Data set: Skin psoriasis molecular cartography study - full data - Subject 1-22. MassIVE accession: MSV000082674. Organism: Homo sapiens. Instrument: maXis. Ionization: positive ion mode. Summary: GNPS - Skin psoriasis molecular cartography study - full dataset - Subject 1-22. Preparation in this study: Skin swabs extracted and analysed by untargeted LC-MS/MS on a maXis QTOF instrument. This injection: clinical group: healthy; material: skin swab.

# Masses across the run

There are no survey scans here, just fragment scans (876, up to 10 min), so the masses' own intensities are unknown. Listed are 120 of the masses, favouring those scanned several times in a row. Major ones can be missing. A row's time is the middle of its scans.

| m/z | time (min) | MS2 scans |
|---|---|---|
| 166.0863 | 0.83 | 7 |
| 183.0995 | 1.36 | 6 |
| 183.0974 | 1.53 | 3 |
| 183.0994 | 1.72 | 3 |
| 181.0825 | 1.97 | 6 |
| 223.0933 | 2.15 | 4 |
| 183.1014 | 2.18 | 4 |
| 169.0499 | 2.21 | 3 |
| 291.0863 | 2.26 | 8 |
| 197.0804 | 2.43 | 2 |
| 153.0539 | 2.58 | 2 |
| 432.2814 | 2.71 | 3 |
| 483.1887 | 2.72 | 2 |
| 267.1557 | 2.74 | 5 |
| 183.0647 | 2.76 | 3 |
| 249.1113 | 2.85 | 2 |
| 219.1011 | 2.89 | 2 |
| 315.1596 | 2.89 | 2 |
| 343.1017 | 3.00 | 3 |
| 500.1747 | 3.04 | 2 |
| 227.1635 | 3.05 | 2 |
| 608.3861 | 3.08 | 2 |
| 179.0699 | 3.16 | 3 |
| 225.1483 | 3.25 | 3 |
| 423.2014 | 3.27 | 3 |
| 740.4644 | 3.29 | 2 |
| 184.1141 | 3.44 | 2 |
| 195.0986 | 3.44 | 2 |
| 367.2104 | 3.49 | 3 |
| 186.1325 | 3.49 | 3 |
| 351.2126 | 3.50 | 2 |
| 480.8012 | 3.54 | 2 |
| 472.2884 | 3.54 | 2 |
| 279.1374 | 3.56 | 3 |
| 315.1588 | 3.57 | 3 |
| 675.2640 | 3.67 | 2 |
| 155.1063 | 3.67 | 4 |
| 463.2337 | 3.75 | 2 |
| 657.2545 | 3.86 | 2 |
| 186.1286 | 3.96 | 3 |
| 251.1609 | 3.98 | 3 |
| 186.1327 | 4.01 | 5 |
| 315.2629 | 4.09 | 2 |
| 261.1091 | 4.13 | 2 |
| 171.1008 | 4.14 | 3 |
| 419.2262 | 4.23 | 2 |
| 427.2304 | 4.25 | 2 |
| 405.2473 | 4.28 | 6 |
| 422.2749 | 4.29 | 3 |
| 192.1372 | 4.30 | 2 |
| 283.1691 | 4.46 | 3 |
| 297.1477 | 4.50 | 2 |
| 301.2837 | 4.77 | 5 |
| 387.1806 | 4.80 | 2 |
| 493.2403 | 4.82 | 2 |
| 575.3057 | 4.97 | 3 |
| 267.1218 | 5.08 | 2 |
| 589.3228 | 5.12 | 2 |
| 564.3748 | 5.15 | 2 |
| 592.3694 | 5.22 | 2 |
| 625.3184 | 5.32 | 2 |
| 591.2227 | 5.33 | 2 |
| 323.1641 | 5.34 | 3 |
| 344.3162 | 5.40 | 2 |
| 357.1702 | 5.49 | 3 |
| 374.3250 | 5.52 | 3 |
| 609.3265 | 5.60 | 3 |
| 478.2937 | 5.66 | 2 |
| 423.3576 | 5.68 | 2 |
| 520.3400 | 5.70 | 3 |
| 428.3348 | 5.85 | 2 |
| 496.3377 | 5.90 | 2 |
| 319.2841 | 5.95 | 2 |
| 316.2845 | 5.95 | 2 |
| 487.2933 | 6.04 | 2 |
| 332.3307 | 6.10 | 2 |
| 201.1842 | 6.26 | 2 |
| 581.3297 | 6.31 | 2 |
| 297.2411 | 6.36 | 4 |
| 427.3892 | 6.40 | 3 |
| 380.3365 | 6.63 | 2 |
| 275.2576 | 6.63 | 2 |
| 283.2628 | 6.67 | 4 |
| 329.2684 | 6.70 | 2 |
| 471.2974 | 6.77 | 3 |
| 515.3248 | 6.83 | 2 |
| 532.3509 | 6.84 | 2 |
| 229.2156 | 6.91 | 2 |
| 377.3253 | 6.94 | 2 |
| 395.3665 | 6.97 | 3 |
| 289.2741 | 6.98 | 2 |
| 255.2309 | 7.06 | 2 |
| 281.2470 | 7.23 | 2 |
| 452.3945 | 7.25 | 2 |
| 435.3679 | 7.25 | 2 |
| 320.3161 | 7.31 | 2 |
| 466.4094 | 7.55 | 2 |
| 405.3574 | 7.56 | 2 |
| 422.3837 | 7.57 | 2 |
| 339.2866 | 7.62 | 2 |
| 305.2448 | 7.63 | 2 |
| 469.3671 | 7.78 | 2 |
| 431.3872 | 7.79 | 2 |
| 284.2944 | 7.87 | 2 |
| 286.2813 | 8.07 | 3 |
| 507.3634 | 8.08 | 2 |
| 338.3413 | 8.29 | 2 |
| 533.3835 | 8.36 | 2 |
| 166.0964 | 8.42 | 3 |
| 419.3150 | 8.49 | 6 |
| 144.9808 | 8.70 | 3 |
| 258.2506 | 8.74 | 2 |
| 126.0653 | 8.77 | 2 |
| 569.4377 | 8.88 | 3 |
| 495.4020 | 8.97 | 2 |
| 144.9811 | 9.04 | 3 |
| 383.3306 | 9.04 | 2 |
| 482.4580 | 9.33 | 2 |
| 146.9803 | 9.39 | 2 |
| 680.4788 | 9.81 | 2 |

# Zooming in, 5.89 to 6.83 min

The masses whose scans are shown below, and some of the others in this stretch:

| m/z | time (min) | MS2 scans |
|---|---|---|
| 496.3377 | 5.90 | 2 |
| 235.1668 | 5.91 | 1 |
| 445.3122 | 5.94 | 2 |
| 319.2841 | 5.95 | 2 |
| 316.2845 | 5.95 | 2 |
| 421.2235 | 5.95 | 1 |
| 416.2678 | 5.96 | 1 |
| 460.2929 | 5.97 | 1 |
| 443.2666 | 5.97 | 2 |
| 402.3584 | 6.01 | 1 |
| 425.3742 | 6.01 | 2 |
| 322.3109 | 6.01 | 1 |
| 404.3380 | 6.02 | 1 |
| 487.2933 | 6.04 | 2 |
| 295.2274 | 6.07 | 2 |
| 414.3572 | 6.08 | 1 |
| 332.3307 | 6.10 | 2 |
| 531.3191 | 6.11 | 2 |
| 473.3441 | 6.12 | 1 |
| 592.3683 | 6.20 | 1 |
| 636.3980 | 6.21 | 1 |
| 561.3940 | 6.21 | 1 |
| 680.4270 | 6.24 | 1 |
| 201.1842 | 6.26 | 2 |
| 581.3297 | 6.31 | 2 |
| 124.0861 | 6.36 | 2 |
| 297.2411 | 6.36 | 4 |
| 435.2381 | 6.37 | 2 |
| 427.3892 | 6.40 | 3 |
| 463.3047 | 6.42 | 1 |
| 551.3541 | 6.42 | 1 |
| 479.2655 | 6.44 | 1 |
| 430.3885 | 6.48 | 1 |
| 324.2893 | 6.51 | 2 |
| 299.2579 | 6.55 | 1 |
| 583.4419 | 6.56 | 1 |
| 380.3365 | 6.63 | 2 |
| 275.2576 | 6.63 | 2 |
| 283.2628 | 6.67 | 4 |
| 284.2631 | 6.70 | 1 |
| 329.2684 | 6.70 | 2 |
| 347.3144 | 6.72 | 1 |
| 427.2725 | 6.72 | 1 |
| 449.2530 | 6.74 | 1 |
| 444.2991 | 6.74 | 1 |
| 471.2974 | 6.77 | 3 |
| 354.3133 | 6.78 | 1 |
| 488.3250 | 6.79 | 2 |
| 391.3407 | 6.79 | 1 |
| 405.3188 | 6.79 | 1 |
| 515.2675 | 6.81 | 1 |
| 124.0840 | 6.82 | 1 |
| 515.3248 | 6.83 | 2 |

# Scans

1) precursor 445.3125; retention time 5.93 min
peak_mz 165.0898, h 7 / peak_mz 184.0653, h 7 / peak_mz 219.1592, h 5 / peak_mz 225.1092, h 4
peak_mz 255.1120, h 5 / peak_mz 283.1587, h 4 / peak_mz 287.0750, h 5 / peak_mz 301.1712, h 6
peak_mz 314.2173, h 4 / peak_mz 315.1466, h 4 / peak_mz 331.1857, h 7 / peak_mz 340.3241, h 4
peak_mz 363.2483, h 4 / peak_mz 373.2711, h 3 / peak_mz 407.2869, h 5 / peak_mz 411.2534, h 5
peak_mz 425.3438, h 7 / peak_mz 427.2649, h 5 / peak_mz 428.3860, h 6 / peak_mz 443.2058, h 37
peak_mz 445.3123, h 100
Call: Tentative composition C22H46NaO7+. This ion alone may not settle the call.

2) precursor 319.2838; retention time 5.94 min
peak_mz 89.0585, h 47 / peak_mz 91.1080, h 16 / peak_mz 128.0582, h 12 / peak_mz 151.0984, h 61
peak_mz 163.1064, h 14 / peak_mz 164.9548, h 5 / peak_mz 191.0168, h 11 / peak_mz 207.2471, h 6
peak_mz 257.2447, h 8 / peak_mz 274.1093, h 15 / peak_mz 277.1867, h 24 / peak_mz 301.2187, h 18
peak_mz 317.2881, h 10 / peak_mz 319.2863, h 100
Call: Tentative composition C18H39O4+.

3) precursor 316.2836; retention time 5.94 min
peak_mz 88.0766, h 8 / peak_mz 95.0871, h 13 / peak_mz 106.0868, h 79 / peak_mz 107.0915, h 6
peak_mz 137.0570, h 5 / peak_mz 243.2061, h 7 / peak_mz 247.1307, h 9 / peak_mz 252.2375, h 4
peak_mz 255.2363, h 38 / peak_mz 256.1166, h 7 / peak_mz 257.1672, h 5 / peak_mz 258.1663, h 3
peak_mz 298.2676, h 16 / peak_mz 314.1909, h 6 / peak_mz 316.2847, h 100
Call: Tentative composition C18H38NO3+. This scan alone may not settle the call.
Peak formulas, by exact mass:
  316.2847 C18H38NO3+ (precursor)
  106.0868 C4H12NO2+
  88.0766 C4H10NO+

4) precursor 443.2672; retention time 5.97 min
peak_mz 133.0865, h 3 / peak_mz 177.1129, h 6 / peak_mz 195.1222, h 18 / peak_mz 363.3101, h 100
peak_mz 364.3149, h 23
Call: [M+H]+ of C20H42O8S; probably CCCCCCCCCCCCOCCOCCOCCOCCOS(=O)(=O)O or a near isomer.
Peak formulas, by exact mass:
  363.3101 C20H43O5+
  195.1222 C8H19O5+
  177.1129 C8H17O4+

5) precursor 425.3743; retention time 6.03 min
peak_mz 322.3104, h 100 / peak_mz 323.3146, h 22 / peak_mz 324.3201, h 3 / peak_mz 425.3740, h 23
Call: [M+H]+ of C25H48N2O3; a weak lead is CCCCCCCCC=CCCCCCCCC(=O)NCCC[N+](C)(C)CC(=O)[O-] or something close to it.
Peak formulas, by exact mass:
  425.3740 C25H49N2O3+ (precursor)
  322.3104 C21H40NO+

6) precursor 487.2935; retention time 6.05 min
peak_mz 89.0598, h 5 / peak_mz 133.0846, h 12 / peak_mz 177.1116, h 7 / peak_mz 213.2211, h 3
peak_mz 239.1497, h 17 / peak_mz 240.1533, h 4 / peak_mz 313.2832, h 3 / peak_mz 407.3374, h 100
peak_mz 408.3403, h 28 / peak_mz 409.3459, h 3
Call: [M+H]+ of C22H46O9S; probably C12-alkyl-5-ethoxy-sulfate, CCCCCCCCCCCCOCCOCCOCCOCCOCCOS(=O)(=O)O or a near isomer.
Peak formulas, by exact mass:
  407.3374 C22H47O6+
  239.1497 C10H23O6+
  177.1116 C8H17O4+
  133.0846 C6H13O3+
  89.0598 C4H9O2+

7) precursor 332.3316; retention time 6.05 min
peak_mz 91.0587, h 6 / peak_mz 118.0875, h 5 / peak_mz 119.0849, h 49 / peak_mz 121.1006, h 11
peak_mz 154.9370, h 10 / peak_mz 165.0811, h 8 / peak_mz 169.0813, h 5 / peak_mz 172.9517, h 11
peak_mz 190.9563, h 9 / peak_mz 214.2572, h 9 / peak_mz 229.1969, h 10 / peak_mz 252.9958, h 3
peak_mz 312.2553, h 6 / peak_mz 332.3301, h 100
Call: Tentative composition C23H42N+.

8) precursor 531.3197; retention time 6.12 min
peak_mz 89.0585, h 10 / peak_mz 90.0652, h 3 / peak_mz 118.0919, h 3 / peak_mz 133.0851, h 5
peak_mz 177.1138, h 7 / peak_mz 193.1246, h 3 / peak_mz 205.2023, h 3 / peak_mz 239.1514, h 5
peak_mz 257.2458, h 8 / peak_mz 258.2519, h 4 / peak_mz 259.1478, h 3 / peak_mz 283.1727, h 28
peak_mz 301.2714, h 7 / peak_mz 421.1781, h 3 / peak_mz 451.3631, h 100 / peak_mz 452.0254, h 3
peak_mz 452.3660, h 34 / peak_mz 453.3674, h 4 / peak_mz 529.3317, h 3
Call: Likely formula C24H50O10S ([M+H]+, ion C24H51O10S+).
Structure candidates for C24H50O10S [M+H]+, most likely first:
  CCCCCCCCCCCCOCCOCCOCCOCCOCCOCCOS(=O)(=O)O 0.46
  none of these 0.54
Peak formulas, by exact mass:
  451.3631 C24H51O7+
  301.2714 C18H37O3+
  257.2458 C16H33O2+
  133.0851 C6H13O3+
  89.0585 C4H9O2+

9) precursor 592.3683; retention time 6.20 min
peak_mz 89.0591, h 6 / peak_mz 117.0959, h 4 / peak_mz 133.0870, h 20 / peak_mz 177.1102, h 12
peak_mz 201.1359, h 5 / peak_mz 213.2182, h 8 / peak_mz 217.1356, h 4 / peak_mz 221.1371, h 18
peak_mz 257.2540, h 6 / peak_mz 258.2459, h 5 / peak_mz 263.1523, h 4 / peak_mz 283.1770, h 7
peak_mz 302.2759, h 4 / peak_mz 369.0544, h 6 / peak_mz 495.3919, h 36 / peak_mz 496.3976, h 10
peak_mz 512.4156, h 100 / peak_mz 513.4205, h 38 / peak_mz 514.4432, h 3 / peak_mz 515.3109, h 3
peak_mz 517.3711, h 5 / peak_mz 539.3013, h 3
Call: Tentative composition C26H58NO11S+.

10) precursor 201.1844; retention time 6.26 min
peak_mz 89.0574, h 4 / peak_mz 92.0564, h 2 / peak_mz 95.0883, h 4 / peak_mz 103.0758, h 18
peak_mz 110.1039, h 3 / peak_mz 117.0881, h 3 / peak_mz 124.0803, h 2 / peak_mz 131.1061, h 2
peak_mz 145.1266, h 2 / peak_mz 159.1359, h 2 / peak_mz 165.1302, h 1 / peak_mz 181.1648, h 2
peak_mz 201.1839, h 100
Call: The ion is C12H25O2+. This scan alone may not settle the call.

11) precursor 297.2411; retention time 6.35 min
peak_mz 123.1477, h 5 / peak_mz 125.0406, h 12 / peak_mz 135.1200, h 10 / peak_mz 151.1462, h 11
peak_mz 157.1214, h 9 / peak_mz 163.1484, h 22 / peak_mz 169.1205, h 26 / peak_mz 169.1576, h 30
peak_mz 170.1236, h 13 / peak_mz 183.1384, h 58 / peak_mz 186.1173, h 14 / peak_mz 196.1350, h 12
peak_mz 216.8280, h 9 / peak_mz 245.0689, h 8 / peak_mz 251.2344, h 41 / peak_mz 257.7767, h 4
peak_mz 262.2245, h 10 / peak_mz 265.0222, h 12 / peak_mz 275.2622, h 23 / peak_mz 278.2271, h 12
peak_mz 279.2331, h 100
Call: Likely formula C18H32O3 ([M+H]+, ion C18H33O3+).
Peak formulas, by exact mass:
  279.2331 C18H31O2+
  183.1384 C11H19O2+
  169.1576 C11H21O+
  163.1484 C12H19+
  157.1214 C9H17O2+

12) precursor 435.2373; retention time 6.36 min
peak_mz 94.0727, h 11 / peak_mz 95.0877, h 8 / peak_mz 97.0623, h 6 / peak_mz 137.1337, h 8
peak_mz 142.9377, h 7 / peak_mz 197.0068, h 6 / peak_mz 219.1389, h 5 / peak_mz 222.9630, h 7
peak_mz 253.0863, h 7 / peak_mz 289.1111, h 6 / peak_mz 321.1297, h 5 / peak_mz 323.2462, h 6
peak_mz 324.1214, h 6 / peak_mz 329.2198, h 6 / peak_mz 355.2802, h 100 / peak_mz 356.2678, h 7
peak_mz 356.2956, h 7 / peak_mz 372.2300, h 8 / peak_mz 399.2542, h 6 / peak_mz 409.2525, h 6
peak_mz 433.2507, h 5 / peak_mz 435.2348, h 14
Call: [M+Na]+ of C19H40O7S; a weak lead is 2-[2-(2-tridecoxyethoxy)ethoxy]ethyl hydrogen sulfate, CCCCCCCCCCCCCOCCOCCOCCOS(=O)(=O)O or something close to it.
Peak formulas, by exact mass:
  435.2348 C19H40NaO7S+ (precursor)
  355.2802 C19H40NaO4+
  219.1389 C14H19O2+
  97.0623 C4H10NaO+

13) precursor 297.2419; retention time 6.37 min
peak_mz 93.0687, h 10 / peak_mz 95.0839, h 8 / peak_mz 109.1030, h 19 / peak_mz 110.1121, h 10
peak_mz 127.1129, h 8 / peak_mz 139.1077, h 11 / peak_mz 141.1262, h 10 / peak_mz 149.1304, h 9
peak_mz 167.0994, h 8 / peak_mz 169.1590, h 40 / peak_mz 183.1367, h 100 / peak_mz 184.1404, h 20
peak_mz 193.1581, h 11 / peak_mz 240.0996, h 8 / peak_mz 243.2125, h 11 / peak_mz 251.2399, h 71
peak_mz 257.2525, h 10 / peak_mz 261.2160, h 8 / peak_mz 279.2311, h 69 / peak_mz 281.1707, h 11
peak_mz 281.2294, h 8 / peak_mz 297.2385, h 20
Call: Likely formula C18H32O3 ([M+H]+, ion C18H33O3+). This scan alone may not settle the call.
Peak formulas, by exact mass:
  279.2311 C18H31O2+
  193.1581 C13H21O+
  183.1367 C11H19O2+
  169.1590 C11H21O+
  141.1262 C9H17O+
  93.0687 C7H9+

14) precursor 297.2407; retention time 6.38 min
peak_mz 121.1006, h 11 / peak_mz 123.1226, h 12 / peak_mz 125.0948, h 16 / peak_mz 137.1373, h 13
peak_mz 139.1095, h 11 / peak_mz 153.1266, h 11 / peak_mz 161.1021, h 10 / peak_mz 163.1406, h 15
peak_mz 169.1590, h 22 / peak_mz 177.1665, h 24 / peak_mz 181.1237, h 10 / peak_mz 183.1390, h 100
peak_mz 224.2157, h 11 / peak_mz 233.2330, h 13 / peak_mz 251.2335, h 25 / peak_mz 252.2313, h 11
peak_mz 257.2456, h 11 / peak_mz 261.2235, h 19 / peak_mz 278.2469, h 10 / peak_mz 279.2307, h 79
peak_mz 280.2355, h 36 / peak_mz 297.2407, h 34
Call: Tentative composition C18H33O3+.
Peak formulas, by exact mass:
  297.2407 C18H33O3+ (precursor)
  279.2307 C18H31O2+
  183.1390 C11H19O2+
  169.1590 C11H21O+
  153.1266 C10H17O+
  125.0948 C8H13O+
  121.1006 C9H13+

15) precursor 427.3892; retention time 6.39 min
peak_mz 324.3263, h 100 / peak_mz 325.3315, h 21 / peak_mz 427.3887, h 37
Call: [M+H]+ of C25H50N2O3; a weak lead is carboxymethyl-dimethyl-[3-(octadecanoylamino)propyl]azanium, CCCCCCCCCCCCCCCCCC(=O)NCCC[N+](C)(C)CC(=O)[O-] or something close to it.
Peak formulas, by exact mass:
  427.3887 C25H51N2O3+ (precursor)
  324.3263 C21H42NO+

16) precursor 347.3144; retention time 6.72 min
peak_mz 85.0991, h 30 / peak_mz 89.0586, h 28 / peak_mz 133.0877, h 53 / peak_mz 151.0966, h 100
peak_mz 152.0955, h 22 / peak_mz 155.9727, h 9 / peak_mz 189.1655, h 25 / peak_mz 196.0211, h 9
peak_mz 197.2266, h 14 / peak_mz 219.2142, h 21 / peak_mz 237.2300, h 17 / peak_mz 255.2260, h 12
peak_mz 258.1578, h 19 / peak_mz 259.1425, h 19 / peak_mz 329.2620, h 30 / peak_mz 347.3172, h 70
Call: Likely formula C20H42O4 ([M+H]+, ion C20H43O4+).

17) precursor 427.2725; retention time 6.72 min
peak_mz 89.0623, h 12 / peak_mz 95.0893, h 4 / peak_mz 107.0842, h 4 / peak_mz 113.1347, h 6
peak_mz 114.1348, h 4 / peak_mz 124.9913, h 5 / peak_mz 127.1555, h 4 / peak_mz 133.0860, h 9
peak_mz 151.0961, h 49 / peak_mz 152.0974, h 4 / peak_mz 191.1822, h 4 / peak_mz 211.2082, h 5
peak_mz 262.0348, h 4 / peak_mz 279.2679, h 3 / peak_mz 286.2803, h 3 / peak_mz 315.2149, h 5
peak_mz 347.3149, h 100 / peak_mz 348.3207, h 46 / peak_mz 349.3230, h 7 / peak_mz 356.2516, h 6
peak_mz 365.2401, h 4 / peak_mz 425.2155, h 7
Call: [M+H]+ of C20H42O7S; a weak lead is 2-[2-(2-tetradecoxyethoxy)ethoxy]ethyl hydrogen sulfate, CCCCCCCCCCCCCCOCCOCCOCCOS(=O)(=O)O or something close to it. This scan alone may not settle the call.
Peak formulas, by exact mass:
  347.3149 C20H43O4+
  315.2149 C17H31O5+
  151.0961 C6H15O4+
  133.0860 C6H13O3+
  124.9913 C2H5O4S+

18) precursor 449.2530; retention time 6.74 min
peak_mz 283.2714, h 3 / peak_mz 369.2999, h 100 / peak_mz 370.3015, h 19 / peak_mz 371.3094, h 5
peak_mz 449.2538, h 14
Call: Appears at about the same time as scan 17, and the two masses fit one molecule, C20H42O7S, as [M+H]+ there and [M+Na]+ here. [M+Na]+ of C20H42O7S; probably 2-[2-(2-tetradecoxyethoxy)ethoxy]ethyl hydrogen sulfate, CCCCCCCCCCCCCCOCCOCCOCCOS(=O)(=O)O or a near isomer.
Peak formulas, by exact mass:
  449.2538 C20H42NaO7S+ (precursor)
  369.2999 C20H42NaO4+

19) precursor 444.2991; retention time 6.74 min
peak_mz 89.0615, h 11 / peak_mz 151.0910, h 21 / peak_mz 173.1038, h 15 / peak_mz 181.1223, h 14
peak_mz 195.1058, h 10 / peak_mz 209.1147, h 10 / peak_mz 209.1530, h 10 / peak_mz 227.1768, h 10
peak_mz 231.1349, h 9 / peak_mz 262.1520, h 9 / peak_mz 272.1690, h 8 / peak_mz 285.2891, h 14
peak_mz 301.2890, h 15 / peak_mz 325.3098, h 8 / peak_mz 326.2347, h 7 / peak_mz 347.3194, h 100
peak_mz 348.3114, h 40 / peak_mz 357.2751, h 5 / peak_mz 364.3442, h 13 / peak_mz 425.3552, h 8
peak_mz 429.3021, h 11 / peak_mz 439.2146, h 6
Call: Comes out with scan 18, and together they fit one molecule, C20H42O7S, as [M+Na]+ there and [M+NH4]+ here. The ion is then C20H46NO7S+.

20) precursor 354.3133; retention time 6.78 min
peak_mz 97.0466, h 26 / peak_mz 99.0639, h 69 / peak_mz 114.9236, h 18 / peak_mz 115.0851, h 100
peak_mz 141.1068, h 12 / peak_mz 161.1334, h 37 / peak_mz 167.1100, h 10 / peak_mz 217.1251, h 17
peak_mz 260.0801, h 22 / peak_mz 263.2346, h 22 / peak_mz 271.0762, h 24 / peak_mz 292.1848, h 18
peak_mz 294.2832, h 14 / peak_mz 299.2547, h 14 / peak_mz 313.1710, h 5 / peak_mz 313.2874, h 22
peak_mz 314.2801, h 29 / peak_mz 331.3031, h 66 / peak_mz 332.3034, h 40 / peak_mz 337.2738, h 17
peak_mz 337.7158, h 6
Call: Tentative composition C23H41NNa+. This ion alone may not settle the call. Some main peaks are unassigned, so the spectrum may be mixed.

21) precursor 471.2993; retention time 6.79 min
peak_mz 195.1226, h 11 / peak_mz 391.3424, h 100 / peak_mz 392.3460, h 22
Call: Tentative composition C22H47O8S+. This scan alone may not settle the call.
Structure candidates for C22H46O8S [M+H]+, most likely first:
  CCCCCCCCCCCCCCOCCOCCOCCOCCOS(=O)(=O)O 0.27
  CCCCCCCCCCCCOCCOCCOCCOCC(CC)OS(=O)(=O)O 0.09
  CCCCCCCCCCOCCCOCCCOCCCOCCCOS(=O)(=O)O 0.04
  none of these 0.60
Peak formulas, by exact mass:
  391.3424 C22H47O5+
  195.1226 C8H19O5+

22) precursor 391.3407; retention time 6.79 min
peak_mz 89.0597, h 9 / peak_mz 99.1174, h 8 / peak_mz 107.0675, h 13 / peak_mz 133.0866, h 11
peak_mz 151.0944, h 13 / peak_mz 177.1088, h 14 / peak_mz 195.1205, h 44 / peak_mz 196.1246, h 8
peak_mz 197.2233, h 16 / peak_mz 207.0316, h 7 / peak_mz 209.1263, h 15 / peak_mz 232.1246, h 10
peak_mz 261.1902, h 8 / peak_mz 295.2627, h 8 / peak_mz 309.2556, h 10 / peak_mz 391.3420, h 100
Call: Tentative composition C22H47O5+. Some main peaks are unassigned, so the spectrum may be mixed.

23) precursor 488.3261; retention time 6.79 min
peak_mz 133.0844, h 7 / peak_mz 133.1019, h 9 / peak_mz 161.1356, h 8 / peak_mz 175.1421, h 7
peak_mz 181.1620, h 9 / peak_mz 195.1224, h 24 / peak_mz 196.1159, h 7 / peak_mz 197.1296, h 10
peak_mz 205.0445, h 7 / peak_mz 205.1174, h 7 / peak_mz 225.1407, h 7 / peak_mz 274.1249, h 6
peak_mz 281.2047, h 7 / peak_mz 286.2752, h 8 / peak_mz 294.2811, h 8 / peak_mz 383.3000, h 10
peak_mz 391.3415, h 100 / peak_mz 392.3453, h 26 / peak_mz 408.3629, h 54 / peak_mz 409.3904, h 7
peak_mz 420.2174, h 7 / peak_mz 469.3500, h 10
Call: [M+NH4]+ of C22H46O8S; a weak lead is CCCCCCCCCCCCCCOCCOCCOCCOCCOS(=O)(=O)O or something close to it. Class: Organic sulfuric acids and derivatives. This scan alone may not settle the call.
Peak formulas, by exact mass:
  391.3415 C22H47O5+
  294.2811 C19H36NO+
  286.2752 C17H36NO2+
  196.1159 C11H18NS+
  195.1224 C8H19O5+
  161.1356 C9H21S+
  133.1019 C10H13+

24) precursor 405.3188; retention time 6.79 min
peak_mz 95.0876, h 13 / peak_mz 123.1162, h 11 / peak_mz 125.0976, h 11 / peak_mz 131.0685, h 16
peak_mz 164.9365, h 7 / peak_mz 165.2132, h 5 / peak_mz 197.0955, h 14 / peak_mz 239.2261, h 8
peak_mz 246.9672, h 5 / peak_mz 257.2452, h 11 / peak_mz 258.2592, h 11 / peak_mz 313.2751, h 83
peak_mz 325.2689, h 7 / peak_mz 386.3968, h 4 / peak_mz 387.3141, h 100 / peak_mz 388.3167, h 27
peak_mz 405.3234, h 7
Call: The ion is C22H45O6+. This scan alone may not settle the call.

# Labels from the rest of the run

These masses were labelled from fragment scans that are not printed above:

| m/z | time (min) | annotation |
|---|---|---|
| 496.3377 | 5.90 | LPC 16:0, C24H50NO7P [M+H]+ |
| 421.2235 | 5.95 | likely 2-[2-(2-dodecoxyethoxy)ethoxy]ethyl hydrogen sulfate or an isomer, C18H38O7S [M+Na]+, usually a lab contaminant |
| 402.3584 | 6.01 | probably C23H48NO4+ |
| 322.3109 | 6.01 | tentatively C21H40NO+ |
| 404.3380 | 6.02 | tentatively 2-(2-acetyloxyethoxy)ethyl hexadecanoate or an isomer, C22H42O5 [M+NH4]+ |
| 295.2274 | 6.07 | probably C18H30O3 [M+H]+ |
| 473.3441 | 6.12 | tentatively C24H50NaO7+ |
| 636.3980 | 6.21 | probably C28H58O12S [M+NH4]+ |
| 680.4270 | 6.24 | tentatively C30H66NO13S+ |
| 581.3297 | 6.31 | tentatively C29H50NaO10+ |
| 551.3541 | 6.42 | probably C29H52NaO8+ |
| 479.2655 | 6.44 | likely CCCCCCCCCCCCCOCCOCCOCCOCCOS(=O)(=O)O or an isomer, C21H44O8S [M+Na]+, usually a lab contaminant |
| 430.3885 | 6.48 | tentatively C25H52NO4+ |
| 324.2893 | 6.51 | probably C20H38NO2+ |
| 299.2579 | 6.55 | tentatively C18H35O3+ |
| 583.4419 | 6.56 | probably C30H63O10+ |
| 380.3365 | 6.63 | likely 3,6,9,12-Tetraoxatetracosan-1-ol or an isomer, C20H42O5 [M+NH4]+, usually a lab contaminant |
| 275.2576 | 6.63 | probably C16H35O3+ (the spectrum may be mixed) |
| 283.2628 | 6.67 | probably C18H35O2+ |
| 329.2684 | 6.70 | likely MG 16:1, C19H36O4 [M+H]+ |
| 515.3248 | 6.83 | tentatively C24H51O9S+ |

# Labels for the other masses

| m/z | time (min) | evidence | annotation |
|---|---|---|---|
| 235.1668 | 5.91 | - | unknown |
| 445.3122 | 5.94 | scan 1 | tentatively C22H46NaO7+ |
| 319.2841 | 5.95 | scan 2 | tentatively C18H39O4+ |
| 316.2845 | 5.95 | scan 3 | tentatively C18H38NO3+ |
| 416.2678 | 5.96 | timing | probably [M+NH4]+ of the molecule that gives 421.2235 (C18H38O7S), usually a lab contaminant |
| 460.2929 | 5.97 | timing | probably [M+NH4]+ of the molecule that gives 443.2666 (likely CCCCCCCCCCCCOCCOCCOCCOCCOS(=O)(=O)O or an isomer), usually a lab contaminant |
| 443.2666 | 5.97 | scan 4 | likely CCCCCCCCCCCCOCCOCCOCCOCCOS(=O)(=O)O or an isomer, C20H42O8S [M+H]+, usually a lab contaminant |
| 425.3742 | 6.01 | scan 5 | tentatively CCCCCCCCC=CCCCCCCCC(=O)NCCC[N+](C)(C)CC(=O)[O-] or an isomer, C25H48N2O3 [M+H]+, usually a lab contaminant |
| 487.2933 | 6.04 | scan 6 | likely C12-alkyl-5-ethoxy-sulfate or an isomer, C22H46O9S [M+H]+, usually a lab contaminant |
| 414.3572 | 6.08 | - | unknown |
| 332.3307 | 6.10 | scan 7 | tentatively C23H42N+ |
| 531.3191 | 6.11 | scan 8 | probably C24H50O10S [M+H]+ |
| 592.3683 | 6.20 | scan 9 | tentatively C26H58NO11S+ |
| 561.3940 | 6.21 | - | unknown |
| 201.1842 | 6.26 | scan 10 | probably C12H25O2+ |
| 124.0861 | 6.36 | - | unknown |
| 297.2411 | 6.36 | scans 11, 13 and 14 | probably C18H32O3 [M+H]+ |
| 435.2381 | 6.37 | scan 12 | tentatively 2-[2-(2-tridecoxyethoxy)ethoxy]ethyl hydrogen sulfate or an isomer, C19H40O7S [M+Na]+, usually a lab contaminant |
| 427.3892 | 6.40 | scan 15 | tentatively carboxymethyl-dimethyl-[3-(octadecanoylamino)propyl]azanium or an isomer, C25H50N2O3 [M+H]+, usually a lab contaminant |
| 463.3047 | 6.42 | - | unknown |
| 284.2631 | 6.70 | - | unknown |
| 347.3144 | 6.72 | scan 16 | probably C20H42O4 [M+H]+ |
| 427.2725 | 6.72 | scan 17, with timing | probably [M+H]+ of the molecule that gives 449.2530 (C20H42O7S), usually a lab contaminant |
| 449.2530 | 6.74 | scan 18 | likely 2-[2-(2-tetradecoxyethoxy)ethoxy]ethyl hydrogen sulfate or an isomer, C20H42O7S [M+Na]+, usually a lab contaminant |
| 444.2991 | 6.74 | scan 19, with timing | probably [M+NH4]+ of the molecule that gives 449.2530 (C20H42O7S), usually a lab contaminant |
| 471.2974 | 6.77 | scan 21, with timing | probably [M+H]+ of the molecule that gives 488.3250 (tentatively CCCCCCCCCCCCCCOCCOCCOCCOCCOS(=O)(=O)O or an isomer), usually a lab contaminant |
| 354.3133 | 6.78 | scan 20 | tentatively C23H41NNa+ (the spectrum may be mixed) |
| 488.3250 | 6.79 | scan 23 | tentatively CCCCCCCCCCCCCCOCCOCCOCCOCCOS(=O)(=O)O or an isomer, C22H46O8S [M+NH4]+, usually a lab contaminant |
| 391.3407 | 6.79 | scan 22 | tentatively C22H47O5+ (the spectrum may be mixed) |
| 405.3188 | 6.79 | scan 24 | probably C22H45O6+ |
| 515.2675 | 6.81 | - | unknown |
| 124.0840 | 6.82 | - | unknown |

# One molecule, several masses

- At 5.95 min, 2 masses probably come from one molecule, likely 2-[2-(2-dodecoxyethoxy)ethoxy]ethyl hydrogen sulfate or an isomer (C18H38O7S), usually a lab contaminant: 421.2235 [M+Na]+ and 416.2678 [M+NH4]+.
- At 5.97 min, 2 masses probably come from one molecule, likely CCCCCCCCCCCCOCCOCCOCCOCCOS(=O)(=O)O or an isomer (C20H42O8S), usually a lab contaminant: 443.2666 [M+H]+ and 460.2929 [M+NH4]+.
- At 6.74 min, 3 masses probably come from one molecule, likely 2-[2-(2-tetradecoxyethoxy)ethoxy]ethyl hydrogen sulfate or an isomer (C20H42O7S), usually a lab contaminant: 449.2530 [M+Na]+, 427.2725 [M+H]+ and 444.2991 [M+NH4]+.
- At 6.79 min, 2 masses probably come from one molecule, tentatively CCCCCCCCCCCCCCOCCOCCOCCOCCOS(=O)(=O)O or an isomer (C22H46O8S), usually a lab contaminant: 488.3250 [M+NH4]+ and 471.2974 [M+H]+.